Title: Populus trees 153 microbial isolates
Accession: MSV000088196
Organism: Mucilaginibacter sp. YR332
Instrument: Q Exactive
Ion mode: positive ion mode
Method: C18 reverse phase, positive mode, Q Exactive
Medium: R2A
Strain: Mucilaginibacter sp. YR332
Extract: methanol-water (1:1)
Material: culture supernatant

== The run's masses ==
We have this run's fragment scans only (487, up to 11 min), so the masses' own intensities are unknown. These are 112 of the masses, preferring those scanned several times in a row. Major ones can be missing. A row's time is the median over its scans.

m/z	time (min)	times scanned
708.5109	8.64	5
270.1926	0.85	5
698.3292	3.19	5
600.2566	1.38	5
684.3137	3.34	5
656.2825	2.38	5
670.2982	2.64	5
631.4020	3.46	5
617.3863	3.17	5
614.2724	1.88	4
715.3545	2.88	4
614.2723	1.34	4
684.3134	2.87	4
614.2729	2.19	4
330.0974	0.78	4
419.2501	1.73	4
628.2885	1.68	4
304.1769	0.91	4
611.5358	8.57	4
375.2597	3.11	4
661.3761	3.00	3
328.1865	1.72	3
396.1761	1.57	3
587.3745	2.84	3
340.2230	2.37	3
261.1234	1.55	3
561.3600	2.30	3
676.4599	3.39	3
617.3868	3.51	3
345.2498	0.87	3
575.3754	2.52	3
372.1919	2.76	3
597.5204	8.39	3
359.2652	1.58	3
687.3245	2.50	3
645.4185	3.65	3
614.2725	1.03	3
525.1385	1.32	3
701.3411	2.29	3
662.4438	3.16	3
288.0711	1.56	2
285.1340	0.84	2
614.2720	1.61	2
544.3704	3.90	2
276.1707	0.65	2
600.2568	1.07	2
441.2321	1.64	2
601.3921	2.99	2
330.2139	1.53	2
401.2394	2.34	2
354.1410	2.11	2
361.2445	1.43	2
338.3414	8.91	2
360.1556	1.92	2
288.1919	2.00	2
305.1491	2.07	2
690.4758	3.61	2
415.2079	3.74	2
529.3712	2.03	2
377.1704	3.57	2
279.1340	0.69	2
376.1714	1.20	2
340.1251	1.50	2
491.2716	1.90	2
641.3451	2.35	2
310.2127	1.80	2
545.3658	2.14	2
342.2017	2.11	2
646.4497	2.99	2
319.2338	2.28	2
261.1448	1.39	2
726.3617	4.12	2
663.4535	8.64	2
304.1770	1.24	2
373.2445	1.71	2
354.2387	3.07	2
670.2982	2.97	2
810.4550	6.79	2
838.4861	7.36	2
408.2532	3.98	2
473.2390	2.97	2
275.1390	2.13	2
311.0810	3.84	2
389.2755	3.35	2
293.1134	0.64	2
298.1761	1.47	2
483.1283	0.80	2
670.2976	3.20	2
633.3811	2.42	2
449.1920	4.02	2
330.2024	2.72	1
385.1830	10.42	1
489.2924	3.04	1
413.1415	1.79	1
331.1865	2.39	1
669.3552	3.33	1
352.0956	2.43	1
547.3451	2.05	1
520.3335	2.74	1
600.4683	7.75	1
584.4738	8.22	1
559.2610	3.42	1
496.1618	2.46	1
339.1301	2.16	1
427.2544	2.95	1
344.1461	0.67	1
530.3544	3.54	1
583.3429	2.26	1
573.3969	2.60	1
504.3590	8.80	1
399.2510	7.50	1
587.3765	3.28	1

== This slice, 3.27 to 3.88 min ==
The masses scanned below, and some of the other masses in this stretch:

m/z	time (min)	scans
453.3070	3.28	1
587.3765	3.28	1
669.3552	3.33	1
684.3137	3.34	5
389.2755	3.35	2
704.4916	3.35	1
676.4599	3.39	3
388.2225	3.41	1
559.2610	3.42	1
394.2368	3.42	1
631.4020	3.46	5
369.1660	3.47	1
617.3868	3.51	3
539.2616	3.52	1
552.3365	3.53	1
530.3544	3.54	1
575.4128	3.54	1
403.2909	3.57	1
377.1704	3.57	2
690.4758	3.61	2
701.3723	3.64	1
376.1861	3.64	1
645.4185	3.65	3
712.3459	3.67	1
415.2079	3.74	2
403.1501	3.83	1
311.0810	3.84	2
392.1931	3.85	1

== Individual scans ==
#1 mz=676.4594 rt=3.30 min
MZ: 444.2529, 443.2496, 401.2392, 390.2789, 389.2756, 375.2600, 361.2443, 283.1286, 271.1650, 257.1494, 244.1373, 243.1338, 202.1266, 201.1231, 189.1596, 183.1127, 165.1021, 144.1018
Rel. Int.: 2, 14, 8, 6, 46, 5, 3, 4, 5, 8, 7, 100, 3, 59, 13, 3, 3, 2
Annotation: Ion C31H62N7O9+, likely [M+NH4]+ of C31H58N6O9; structure open.
Peaks: 443.2496 C20H35N4O7+; 401.2392 C18H33N4O6+; 389.2756 C18H37N4O5+; 375.2600 C17H35N4O5+; 271.1650 C13H23N2O4+; 257.1494 C12H21N2O4+; 243.1338 C11H19N2O4+; 201.1231 C9H17N2O3+; 189.1596 C9H21N2O2+
Possible structures for C31H58N6O9 [M+NH4]+ (probability): CCCC(=O)N(O)CCCCCNC(=O)CCC(=O)N(O)CCCCCNC(=O)CCC(=O)N(O)CCCCCNC(=O)C(C)C (in silico): 0.15; CCCCCC(=O)NCCCCCN(O)C(=O)CCC(=O)NCCCCCN(O)C(=O)CCC(=O)NCCCCCN(O)C(C)=O: 0.04; CCCC(=O)NCCCCCN(O)C(=O)CCC(=O)NCCCCCN(O)C(=O)CCC(=O)NCCCCCN(O)C(=O)CCC (in silico): 0.04; something else: 0.77

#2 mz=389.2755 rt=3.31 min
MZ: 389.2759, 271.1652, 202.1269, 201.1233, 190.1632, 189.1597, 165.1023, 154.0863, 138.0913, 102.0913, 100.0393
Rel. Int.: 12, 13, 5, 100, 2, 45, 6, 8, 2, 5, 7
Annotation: [M+H]+ of C18H36N4O5; a weak lead is CCCC(=O)N(O)CCCCCNC(=O)CCC(=O)N(O)CCCCCN or something close to it.
Peaks: 389.2759 C18H37N4O5+ precursor; 271.1652 C13H23N2O4+ (loss of C5H14N2O); 201.1233 C9H17N2O3+ (loss of C9H20N2O2); 189.1597 C9H21N2O2+; 165.1023 C9H13N2O+; 154.0863 C8H12NO2+; 102.0913 C5H12NO+; 100.0393 C4H6NO2+
Possible structures for C18H36N4O5 [M+H]+ (probability): CCCC(=O)N(O)CCCCCNC(=O)CCC(=O)N(O)CCCCCN: 0.47; something else: 0.53

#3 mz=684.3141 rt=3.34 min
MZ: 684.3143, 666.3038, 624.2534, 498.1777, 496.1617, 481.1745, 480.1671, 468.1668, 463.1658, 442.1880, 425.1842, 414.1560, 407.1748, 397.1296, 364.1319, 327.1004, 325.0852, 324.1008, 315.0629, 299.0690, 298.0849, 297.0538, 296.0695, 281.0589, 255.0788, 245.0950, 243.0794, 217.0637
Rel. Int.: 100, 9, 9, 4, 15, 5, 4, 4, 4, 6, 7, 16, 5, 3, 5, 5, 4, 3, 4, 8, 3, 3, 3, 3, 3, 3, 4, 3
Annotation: Ion C34H41F3N7O5+; neutral C34H40F3N7O5, RDBE 17; structure open.
Peaks: 684.3143 C34H41F3N7O5+ precursor; 666.3038 C34H39F3N7O4+ (loss of H2O); 624.2534 C31H33F3N7O4+ (loss of C3H8O); 498.1777 C27H25F3N2O4+•; 496.1617 C27H23F3N2O4+•; 481.1745 C27H24F3N2O3+; 480.1671 C24H23FN5O5+; 468.1668 C23H23FN5O5+

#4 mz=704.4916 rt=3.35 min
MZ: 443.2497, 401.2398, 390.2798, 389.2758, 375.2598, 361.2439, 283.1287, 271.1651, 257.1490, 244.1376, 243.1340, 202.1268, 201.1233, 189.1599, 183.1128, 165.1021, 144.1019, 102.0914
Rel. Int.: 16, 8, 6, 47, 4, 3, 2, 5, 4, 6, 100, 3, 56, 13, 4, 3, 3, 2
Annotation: Tentative composition C33H66N7O9+.
Peaks: 443.2497 C20H35N4O7+; 401.2398 C18H33N4O6+; 389.2758 C18H37N4O5+; 375.2598 C17H35N4O5+; 271.1651 C13H23N2O4+; 257.1490 C12H21N2O4+; 243.1340 C11H19N2O4+; 201.1233 C9H17N2O3+; 189.1599 C9H21N2O2+
Possible structures for C33H62N6O9 [M+NH4]+ (probability): CCCCCCCC(=O)NCCCCCN(O)C(=O)CCC(=O)NCCCCCN(O)C(=O)CCC(=O)NCCCCCN(O)C(C)=O: 0.19; something else: 0.81

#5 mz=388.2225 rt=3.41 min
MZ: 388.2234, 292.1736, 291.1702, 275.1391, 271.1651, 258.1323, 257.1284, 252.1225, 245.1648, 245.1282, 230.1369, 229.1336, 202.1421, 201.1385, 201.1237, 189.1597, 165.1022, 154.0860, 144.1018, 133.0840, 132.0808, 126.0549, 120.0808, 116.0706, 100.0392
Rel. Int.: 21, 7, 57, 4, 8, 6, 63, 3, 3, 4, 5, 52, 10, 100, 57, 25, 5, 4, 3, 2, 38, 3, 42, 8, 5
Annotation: Ion C21H30N3O4+, likely [M+H]+ of C21H29N3O4; structure open.
Peaks: 388.2234 C21H30N3O4+ precursor; 291.1702 C16H23N2O3+ (loss of C5H7NO); 271.1651 C13H23N2O4+ (loss of C8H7N); 257.1284 C15H17N2O2+ (loss of C6H13NO2); 229.1336 C14H17N2O+ (loss of C7H13NO3); 201.1385 C13H17N2+ (loss of C8H13NO4); 201.1237 C9H17N2O3+ (loss of C12H13NO); 189.1597 C9H21N2O2+ (loss of C12H9NO2); 165.1022 C9H13N2O+; 132.0808 C9H10N+; 120.0808 C8H10N+; 116.0706 C5H10NO2+; 100.0392 C4H6NO2+

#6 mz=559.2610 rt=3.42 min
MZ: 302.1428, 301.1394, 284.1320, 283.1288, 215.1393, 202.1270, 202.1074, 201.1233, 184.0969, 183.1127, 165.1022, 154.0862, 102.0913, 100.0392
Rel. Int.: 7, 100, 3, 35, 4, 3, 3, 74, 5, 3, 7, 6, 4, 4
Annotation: Formula candidates: C33H36FN2O5+ 0.88; C24H39N4O11+ 0.12. The first would be C33H35FN2O5 as [M+H]+. Assuming C33H36FN2O5+: fragments: 301.1394 C22H18F+, 283.1288 C13H19N2O5+, 201.1233 C9H17N2O3+, 184.0969 C9H14NO3+, 165.1022 C9H13N2O+, 154.0862 C8H12NO2+, 102.0913 C5H12NO+.

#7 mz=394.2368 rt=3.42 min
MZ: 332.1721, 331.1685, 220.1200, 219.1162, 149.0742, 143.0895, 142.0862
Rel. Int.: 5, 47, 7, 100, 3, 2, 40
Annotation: Formula candidates: C17H36N3O5S+ 0.66; C25H32NO3+ 0.18. The first would be C17H35N3O5S as [M+H]+. Assuming C17H36N3O5S+: fragments: 331.1685 C15H27N2O4S+, 219.1162 C9H19N2O2S+, 142.0862 C7H12NO2+.

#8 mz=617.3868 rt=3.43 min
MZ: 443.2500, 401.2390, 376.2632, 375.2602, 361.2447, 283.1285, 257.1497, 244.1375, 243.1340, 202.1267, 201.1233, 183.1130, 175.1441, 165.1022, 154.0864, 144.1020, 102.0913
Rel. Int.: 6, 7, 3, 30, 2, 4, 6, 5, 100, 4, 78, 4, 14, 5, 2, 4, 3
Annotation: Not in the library, but it fragments like deferoxamine (CC(=O)N(O)CCCCCNC(=O)CCC(=O)N(O)CCCCCNC(=O)CCC(=O)N(O)CCCCCN) offset by +56.0262 = +C3H4O. (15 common, 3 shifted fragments) So [M+H]+ of C28H52N6O9. The scaffold is a hypothesis.
Peaks: 443.2500 C20H35N4O7+ (loss of C8H18N2O2); 401.2390 C18H33N4O6+; 375.2602 C17H35N4O5+; 361.2447 C16H33N4O5+; 283.1285 C13H19N2O5+; 257.1497 C12H21N2O4+; 243.1340 C11H19N2O4+; 201.1233 C9H17N2O3+; 183.1130 C9H15N2O2+; 175.1441 C8H19N2O2+; 165.1022 C9H13N2O+; 154.0864 C8H12NO2+; 144.1020 C7H14NO2+; 102.0913 C5H12NO+

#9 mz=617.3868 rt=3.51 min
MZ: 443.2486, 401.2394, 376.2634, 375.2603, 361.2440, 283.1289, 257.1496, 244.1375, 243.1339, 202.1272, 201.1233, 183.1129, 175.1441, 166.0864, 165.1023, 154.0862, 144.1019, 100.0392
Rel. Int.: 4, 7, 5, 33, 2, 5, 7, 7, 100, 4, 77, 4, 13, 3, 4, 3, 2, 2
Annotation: Level 3: related to the [M+H]+ ion of deferoxamine, CC(=O)N(O)CCCCCNC(=O)CCC(=O)N(O)CCCCCNC(=O)CCC(=O)N(O)CCCCCN, with +C3H4O (+56.0262 Da). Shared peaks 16, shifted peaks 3. Ion C28H53N6O9+, neutral C28H52N6O9. The link is tentative.
Peaks: 401.2394 C18H33N4O6+; 375.2603 C17H35N4O5+; 361.2440 C16H33N4O5+; 283.1289 C13H19N2O5+; 257.1496 C12H21N2O4+; 243.1339 C11H19N2O4+; 201.1233 C9H17N2O3+; 183.1129 C9H15N2O2+; 175.1441 C8H19N2O2+; 166.0864 C9H12NO2+; 165.1023 C9H13N2O+; 154.0862 C8H12NO2+; 144.1019 C7H14NO2+; 100.0392 C4H6NO2+

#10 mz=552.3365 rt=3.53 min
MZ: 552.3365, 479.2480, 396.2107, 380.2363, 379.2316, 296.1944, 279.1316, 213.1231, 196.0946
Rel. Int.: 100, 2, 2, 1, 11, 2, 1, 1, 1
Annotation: Ion C25H47N5NaO7+, likely [M+Na]+ of C25H47N5O7; structure open.
Peaks: 552.3365 C25H47N5NaO7+ precursor; 479.2480 C21H36N4NaO7+ (loss of C4H11N); 396.2107 C17H31N3NaO6+ (loss of C8H16N2O); 379.2316 C17H32N4NaO4+ (loss of C8H15NO3); 296.1944 C13H27N3NaO3+; 279.1316 C12H20N2NaO4+; 213.1231 C10H17N2O3+; 196.0946 C8H15NNaO3+

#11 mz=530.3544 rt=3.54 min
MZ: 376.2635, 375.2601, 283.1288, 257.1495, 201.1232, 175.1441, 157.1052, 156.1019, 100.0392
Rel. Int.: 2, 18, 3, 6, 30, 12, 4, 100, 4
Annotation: Comes out with scan 10, and the two masses fit one molecule, C25H47N5O7, as [M+Na]+ there and [M+H]+ here. So this ion is probably C25H48N5O7+.
Peaks: 375.2601 C17H35N4O5+ (loss of C8H13NO2); 257.1495 C12H21N2O4+; 201.1232 C9H17N2O3+; 175.1441 C8H19N2O2+; 156.1019 C8H14NO2+

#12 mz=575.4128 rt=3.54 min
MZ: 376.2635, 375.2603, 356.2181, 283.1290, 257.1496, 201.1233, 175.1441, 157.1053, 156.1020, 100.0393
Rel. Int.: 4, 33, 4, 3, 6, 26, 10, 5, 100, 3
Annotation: Small ions: 156.1020 C8H14NO2+.

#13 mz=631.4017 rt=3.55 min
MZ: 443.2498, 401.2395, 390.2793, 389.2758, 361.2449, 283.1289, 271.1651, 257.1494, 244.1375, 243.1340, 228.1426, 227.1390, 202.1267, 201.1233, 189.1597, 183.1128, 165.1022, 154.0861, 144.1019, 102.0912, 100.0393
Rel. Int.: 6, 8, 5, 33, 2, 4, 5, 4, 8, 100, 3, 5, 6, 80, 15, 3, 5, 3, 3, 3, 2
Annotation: [M+H]+ of C29H54N6O9; a weak lead is CCCC(=O)NCCCCCN(O)C(=O)CCC(=O)NCCCCCN(O)C(=O)CCC(=O)NCCCCCN(O)C(C)=O or something close to it.
Peaks: 443.2498 C20H35N4O7+ (loss of C9H20N2O2); 401.2395 C18H33N4O6+; 389.2758 C18H37N4O5+; 271.1651 C13H23N2O4+; 257.1494 C12H21N2O4+; 243.1340 C11H19N2O4+; 227.1390 C11H19N2O3+; 201.1233 C9H17N2O3+; 189.1597 C9H21N2O2+; 165.1022 C9H13N2O+

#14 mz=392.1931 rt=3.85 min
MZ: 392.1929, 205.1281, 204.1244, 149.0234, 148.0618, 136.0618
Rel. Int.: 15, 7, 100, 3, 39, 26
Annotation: Ion C18H26N5O5+, likely [M+H]+ of C18H25N5O5; structure open.
Peaks: 392.1929 C18H26N5O5+ precursor; 204.1244 C10H14N5+ (loss of C8H12O5); 148.0618 C6H6N5+; 136.0618 C5H6N5+

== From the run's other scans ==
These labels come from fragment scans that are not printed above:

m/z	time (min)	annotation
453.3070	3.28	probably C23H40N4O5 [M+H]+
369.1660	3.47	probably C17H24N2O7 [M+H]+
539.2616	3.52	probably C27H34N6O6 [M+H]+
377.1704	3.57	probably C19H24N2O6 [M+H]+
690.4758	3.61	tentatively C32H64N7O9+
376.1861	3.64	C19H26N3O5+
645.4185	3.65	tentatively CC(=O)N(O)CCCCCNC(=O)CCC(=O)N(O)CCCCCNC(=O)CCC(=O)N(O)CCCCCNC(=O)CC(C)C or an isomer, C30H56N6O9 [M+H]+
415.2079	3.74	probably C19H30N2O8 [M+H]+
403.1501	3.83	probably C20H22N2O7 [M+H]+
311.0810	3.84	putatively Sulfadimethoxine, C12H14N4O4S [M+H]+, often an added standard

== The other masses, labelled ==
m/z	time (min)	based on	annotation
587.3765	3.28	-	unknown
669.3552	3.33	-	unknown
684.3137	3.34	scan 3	C34H41F3N7O5+
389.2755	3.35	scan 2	tentatively CCCC(=O)N(O)CCCCCNC(=O)CCC(=O)N(O)CCCCCN or an isomer, C18H36N4O5 [M+H]+
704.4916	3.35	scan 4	tentatively C33H66N7O9+
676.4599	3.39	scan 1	probably C31H58N6O9 [M+NH4]+
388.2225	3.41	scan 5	probably C21H29N3O4 [M+H]+
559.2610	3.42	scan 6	unknown
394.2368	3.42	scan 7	unknown
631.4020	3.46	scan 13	tentatively CCCC(=O)NCCCCCN(O)C(=O)CCC(=O)NCCCCCN(O)C(=O)CCC(=O)NCCCCCN(O)C(C)=O or an isomer, C29H54N6O9 [M+H]+
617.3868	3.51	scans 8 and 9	probably C28H52N6O9 [M+H]+
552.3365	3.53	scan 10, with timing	probably [M+Na]+ of the molecule that gives 530.3544 (C25H47N5O7)
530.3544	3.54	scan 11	probably C25H47N5O7 [M+H]+
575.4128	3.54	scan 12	unknown
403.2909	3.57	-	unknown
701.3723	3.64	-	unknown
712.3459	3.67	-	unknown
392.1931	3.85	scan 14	probably C18H25N5O5 [M+H]+

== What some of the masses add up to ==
- At 3.54 min, 2 masses probably come from one molecule, C25H47N5O7: 530.3544 [M+H]+ and 552.3365 [M+Na]+.